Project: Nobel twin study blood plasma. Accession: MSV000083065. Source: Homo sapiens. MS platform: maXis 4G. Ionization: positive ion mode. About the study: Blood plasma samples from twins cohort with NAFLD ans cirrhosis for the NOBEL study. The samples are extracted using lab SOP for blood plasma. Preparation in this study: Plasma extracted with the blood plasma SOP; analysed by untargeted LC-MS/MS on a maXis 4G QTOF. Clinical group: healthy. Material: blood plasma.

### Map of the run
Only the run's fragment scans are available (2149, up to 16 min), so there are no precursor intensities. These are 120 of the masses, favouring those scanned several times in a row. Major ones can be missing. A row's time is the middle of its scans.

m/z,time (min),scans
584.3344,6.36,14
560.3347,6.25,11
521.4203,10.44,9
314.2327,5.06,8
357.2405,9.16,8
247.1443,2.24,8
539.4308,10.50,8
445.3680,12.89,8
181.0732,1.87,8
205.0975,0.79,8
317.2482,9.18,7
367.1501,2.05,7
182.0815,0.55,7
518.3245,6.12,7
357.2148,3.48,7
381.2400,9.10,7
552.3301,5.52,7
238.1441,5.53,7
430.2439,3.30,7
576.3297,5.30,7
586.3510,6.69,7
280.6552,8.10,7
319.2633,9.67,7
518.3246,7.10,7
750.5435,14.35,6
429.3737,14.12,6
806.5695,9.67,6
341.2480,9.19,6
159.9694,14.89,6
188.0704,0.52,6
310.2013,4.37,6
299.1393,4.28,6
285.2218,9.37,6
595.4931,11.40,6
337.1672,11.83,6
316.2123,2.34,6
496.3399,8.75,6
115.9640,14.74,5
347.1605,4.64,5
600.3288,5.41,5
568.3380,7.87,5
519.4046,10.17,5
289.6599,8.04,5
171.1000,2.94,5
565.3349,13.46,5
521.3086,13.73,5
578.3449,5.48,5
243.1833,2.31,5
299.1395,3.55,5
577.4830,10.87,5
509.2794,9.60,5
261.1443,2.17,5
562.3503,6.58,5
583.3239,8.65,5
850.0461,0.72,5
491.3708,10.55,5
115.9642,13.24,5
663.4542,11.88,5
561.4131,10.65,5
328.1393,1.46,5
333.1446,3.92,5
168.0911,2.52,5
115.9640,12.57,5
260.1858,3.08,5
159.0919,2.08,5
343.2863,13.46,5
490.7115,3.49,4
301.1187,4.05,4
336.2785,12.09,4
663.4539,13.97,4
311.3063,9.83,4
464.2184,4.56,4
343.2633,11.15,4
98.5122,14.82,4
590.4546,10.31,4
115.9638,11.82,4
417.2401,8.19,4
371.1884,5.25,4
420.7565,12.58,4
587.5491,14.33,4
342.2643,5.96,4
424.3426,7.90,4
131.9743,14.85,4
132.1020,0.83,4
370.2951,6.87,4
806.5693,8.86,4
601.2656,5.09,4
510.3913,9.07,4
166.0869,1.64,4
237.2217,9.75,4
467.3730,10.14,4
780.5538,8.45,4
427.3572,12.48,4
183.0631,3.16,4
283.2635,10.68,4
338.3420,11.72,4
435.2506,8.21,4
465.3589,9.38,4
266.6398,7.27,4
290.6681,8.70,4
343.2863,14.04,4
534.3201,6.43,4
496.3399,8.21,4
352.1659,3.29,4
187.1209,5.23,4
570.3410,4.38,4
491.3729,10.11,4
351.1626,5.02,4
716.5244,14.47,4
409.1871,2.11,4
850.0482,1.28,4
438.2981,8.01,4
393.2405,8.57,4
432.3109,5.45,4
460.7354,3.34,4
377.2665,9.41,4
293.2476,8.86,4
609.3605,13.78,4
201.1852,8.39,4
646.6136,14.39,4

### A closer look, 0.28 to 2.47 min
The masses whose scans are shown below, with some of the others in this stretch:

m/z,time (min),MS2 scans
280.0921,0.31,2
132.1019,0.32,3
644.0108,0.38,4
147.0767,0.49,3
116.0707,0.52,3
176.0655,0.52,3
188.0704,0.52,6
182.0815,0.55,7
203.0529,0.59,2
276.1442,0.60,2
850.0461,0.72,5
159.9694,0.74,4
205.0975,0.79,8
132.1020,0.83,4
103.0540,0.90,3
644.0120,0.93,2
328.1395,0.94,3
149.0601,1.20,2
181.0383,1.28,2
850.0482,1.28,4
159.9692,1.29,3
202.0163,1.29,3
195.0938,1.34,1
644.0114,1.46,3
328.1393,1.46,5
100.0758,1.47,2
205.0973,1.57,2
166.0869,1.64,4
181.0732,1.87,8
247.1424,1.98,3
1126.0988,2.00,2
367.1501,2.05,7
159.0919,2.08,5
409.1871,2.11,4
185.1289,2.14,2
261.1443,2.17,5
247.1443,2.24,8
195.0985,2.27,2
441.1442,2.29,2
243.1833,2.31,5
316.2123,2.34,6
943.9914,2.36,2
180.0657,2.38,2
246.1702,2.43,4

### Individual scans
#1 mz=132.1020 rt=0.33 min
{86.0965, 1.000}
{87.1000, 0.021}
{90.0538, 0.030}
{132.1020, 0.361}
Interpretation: Likely formula C6H13NO2 ([M+H]+, ion C6H14NO2+).
Ranked candidates for C6H13NO2 [M+H]+: 0.10 2-(propylamino)propanoic acid, CCCNC(C)C(=O)O | 0.09 Leucine, CC(C)CC(N)C(=O)O | 0.81 none of these

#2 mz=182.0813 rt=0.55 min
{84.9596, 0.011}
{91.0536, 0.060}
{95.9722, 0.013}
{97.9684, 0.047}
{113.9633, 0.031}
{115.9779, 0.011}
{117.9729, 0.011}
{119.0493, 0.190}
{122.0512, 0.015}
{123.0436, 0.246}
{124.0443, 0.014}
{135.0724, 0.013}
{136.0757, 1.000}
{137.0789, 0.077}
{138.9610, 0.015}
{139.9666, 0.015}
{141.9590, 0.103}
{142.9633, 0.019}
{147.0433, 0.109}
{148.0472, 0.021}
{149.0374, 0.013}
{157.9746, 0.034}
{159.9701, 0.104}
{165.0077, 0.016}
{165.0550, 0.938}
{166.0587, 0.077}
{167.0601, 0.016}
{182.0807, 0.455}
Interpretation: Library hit: Tyrosine; C9H11NO3; [M+H]+; NC(Cc1ccc(O)cc1)C(=O)O.

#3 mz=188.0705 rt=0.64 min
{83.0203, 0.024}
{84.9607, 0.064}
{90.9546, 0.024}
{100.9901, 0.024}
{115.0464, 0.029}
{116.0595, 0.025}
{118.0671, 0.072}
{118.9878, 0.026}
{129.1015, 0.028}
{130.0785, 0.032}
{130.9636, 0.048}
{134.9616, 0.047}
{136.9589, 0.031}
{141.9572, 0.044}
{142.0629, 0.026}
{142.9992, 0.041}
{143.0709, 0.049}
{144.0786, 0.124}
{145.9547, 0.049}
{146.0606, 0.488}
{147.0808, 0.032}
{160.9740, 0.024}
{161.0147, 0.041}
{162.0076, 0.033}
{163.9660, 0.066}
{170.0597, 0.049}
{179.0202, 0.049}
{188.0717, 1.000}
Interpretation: Composition C11H10NO2+; not identified further.

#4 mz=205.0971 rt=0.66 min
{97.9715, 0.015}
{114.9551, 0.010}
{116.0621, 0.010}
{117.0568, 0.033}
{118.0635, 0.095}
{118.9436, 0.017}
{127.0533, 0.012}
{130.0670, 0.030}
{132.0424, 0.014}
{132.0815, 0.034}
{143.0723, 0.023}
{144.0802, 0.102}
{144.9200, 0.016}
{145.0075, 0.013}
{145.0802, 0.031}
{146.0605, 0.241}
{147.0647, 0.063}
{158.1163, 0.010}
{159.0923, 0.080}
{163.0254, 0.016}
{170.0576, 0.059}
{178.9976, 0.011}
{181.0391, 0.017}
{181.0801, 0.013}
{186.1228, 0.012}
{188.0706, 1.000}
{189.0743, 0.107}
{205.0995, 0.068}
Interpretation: C11H12N2O2, seen as [M+H]+. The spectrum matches Tryptophan, NC(Cc1c[nH]c2ccccc12)C(=O)O (MSI level 2). Alternative with the same formula: O=C(O)CNCc1c[nH]c2ccccc12.

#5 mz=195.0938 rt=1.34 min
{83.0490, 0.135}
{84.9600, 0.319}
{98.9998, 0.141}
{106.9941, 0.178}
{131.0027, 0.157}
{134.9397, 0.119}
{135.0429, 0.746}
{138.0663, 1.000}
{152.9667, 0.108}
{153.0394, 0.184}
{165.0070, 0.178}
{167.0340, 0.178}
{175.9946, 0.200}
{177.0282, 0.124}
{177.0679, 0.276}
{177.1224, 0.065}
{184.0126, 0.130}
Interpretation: Not annotated.

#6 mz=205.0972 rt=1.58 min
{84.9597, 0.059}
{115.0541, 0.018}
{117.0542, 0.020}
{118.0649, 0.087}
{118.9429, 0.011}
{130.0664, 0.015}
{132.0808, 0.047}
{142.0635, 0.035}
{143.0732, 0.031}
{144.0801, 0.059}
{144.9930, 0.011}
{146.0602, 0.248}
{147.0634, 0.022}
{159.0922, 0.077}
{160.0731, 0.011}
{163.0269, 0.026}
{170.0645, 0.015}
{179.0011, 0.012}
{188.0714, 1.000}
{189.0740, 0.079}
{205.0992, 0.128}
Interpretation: Neutral losses: H3N (ammonia) to 188.0714. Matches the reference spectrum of Tryptophan. Formula C11H12N2O2, ion [M+H]+, structure NC(Cc1c[nH]c2ccccc12)C(=O)O. Ambiguous: O=C(O)CNCc1c[nH]c2ccccc12 fits too.

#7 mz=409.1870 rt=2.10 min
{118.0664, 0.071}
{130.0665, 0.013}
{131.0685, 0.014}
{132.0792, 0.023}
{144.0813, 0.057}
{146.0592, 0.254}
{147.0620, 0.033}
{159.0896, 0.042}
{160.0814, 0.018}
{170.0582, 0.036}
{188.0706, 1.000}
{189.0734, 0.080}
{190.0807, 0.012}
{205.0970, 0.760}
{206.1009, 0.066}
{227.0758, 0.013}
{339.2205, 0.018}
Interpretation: Composition C22H25N4O4+; not identified further.

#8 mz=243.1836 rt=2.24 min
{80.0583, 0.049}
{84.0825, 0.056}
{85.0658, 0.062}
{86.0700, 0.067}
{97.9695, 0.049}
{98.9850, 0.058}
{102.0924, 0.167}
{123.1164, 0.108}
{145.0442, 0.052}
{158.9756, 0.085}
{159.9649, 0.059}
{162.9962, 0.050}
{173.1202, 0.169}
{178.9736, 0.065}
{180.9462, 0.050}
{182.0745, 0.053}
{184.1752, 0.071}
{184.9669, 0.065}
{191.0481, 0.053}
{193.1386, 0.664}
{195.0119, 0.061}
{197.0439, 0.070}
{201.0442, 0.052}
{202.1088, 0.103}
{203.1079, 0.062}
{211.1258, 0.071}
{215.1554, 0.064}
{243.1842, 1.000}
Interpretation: By mass alone: 123.1164 C9H15+.

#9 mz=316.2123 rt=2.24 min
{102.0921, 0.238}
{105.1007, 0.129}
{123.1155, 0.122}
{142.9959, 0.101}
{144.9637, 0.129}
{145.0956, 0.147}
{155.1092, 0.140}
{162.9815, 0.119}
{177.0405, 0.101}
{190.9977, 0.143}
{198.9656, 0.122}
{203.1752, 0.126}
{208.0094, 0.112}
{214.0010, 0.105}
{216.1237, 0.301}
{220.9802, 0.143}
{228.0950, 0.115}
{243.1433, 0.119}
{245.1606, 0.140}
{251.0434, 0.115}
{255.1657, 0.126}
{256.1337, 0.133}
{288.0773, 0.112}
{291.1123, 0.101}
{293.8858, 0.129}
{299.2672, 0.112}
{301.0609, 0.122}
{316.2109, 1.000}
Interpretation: Best ion formula, uncertain: C16H30NO5+. A better scan would help confirm this. Much of the strong signal is not assigned to this ion.

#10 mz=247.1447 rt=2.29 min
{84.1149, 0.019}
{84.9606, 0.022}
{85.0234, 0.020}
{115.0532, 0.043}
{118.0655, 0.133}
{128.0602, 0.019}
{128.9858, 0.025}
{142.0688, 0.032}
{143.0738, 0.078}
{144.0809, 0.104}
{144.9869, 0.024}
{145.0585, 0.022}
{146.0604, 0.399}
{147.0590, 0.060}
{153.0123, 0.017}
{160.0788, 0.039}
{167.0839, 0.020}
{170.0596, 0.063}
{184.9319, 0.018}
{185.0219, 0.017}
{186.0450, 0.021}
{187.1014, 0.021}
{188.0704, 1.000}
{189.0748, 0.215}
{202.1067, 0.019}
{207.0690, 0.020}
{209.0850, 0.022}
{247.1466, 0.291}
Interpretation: Precursor loses C3H9N to 188.0704. Composition C14H19N2O2+; not identified further. A better scan would help confirm this.

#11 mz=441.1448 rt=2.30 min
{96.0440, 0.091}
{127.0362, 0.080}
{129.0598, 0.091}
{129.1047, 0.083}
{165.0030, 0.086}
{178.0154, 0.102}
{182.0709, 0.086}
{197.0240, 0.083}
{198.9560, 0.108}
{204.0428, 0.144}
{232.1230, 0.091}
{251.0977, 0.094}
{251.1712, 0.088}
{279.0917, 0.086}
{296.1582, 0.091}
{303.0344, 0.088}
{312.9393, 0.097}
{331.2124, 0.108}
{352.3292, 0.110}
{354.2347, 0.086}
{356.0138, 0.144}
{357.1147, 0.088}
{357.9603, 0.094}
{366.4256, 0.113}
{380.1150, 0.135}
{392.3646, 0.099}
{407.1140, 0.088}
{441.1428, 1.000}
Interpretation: Precursor loses C6H10O5 to 279.0917. By mass alone: 96.0440 C5H6NO+.

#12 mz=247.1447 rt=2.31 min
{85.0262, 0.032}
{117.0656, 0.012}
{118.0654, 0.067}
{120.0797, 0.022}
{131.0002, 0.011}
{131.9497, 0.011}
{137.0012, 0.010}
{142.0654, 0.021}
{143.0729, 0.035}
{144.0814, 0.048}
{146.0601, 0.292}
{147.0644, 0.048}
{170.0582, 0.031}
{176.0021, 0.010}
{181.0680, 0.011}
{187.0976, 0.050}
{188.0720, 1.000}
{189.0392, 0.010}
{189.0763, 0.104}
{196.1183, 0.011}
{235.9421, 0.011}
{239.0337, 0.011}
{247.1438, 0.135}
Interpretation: Precursor loses C3H9N to 188.0720. Composition C14H19N2O2+; not identified further. A better scan would help confirm this.

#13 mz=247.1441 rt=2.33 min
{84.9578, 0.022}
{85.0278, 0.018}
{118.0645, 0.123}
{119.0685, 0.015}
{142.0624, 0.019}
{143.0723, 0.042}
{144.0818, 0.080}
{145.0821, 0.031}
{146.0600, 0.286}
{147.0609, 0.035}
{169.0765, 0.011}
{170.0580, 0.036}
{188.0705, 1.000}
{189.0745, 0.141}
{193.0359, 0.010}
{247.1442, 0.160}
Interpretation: Assigned product ions: 188.0705 C11H10NO2+, 146.0600 C9H8NO+. Composition C14H19N2O2+; not identified further.

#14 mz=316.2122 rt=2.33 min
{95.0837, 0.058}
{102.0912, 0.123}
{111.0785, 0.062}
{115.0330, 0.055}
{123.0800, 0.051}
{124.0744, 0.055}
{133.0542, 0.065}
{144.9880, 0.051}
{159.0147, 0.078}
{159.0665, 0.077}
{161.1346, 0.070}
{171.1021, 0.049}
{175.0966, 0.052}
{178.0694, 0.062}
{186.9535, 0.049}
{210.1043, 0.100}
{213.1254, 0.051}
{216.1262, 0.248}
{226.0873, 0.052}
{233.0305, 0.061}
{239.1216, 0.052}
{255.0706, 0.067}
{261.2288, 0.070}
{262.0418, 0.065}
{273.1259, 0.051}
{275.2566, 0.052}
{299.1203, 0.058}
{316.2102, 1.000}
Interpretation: Composition C16H30NO5+; not identified further. A better scan would help confirm this.

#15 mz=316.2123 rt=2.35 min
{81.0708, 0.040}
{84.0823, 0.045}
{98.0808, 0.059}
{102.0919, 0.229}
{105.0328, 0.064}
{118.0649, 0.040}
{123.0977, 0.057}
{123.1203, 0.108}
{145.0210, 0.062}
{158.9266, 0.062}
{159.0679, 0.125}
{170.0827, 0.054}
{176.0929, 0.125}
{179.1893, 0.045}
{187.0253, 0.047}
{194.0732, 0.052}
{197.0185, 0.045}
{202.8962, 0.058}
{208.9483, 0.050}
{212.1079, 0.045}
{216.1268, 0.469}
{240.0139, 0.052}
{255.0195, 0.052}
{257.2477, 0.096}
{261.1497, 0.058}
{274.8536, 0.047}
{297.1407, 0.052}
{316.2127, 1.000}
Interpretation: Best ion formula, uncertain: C16H30NO5+. A better scan would help confirm this.

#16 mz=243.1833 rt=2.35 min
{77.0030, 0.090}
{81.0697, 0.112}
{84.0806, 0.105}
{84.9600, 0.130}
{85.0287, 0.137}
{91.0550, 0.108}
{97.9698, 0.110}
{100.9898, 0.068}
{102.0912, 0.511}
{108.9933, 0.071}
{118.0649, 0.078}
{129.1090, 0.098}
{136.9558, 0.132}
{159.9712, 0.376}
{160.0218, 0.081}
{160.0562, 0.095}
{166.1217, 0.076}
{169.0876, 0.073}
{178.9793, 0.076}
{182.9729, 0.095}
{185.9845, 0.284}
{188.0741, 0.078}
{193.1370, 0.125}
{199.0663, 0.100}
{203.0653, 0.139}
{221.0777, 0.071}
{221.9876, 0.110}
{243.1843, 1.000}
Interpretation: By mass alone: 118.0649 C8H8N+, 102.0912 C5H12NO+, 84.0806 C5H10N+, 81.0697 C6H9+. Possible markers: 84.0806 (lysine or pipecolate immonium).

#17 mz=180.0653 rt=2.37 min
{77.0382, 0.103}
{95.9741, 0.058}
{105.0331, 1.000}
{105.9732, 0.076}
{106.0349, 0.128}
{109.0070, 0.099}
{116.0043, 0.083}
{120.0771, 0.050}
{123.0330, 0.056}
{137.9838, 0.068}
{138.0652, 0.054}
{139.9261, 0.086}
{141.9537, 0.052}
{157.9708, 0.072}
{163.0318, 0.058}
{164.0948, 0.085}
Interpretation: Precursor loses C2H5NO2 to 105.0331. Composition C9H10NO3+; not identified further. A better scan would help confirm this.

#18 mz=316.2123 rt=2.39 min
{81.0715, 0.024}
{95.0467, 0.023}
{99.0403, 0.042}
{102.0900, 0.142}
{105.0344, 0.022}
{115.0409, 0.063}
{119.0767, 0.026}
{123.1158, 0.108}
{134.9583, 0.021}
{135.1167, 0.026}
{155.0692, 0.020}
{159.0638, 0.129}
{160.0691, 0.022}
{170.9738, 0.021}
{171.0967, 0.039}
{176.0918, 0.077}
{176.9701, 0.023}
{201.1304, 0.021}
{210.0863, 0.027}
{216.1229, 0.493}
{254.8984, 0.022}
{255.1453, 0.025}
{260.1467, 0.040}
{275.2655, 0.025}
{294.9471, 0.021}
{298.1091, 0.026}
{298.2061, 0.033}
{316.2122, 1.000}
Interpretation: Peaks explained: 216.1229 C10H18NO4+, 176.0918 C7H14NO4+, 135.1167 C10H15+, 123.1158 C9H15+. Best ion formula, uncertain: C16H30NO5+.
Ranked candidates for C16H29NO5 [M+H]+: 0.39 COC(=O)CCC(=O)OCCN1C(C)(C)CC(O)CC1(C)C | 0.06 C=C(CC(=O)OC)OOCCN1C(C)(C)CC(O)CC1(C)C | 0.55 none of these

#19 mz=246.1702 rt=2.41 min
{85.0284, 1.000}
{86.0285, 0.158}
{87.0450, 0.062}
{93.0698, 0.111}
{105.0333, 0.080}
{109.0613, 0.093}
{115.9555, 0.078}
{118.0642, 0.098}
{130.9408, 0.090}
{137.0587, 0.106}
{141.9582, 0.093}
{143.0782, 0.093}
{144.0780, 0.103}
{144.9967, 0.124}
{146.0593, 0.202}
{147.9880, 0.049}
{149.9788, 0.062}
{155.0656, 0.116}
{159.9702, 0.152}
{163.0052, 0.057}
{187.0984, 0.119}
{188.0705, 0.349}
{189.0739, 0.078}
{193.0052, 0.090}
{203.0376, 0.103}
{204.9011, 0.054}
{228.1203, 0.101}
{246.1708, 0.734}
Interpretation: Composition C12H24NO4+; not identified further.

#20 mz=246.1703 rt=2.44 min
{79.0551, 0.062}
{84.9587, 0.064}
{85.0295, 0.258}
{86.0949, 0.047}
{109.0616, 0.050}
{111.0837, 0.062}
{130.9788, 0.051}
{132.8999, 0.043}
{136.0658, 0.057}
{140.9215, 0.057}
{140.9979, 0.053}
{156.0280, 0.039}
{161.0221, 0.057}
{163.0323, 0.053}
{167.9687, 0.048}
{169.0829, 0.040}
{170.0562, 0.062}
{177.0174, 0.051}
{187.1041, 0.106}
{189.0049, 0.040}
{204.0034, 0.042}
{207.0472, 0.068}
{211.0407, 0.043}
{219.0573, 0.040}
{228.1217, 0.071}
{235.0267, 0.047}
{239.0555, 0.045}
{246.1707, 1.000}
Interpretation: Best ion formula, uncertain: C12H24NO4+. A better scan would help confirm this.

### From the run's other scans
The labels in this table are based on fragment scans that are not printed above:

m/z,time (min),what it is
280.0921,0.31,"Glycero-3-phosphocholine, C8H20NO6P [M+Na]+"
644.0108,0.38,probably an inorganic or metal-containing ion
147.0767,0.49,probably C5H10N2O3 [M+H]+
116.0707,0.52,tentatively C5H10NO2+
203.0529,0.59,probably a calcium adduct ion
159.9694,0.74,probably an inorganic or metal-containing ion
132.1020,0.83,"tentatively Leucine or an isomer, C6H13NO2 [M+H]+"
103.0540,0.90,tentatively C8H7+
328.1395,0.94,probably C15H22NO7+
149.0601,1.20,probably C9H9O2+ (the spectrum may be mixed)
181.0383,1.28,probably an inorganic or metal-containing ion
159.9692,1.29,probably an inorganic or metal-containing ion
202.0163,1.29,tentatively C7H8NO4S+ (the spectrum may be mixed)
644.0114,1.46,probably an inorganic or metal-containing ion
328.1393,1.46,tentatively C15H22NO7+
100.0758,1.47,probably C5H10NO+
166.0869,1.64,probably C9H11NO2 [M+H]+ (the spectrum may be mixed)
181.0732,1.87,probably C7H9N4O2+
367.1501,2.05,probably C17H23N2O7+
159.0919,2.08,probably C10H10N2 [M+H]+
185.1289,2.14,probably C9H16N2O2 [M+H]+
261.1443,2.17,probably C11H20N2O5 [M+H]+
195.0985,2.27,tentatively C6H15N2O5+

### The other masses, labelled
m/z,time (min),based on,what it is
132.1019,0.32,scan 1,probably C6H13NO2 [M+H]+
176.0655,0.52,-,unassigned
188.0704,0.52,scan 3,C11H10NO2+
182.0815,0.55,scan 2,"putatively Tyrosine, C9H11NO3 [M+H]+"
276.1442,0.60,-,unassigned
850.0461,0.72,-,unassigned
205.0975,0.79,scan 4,"putatively Tryptophan or an isomer, C11H12N2O2 [M+H]+"
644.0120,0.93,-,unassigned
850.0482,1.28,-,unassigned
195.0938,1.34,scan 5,unassigned
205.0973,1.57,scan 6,"putatively Tryptophan or an isomer, C11H12N2O2 [M+H]+"
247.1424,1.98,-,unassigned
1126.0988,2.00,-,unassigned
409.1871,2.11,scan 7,C22H25N4O4+
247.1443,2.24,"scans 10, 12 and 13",probably C14H19N2O2+
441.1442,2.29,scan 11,unassigned
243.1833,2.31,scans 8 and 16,unassigned
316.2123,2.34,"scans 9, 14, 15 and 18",tentatively C16H30NO5+ (the spectrum may be mixed)
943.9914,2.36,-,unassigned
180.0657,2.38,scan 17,probably C9H10NO3+
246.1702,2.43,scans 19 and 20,probably C12H24NO4+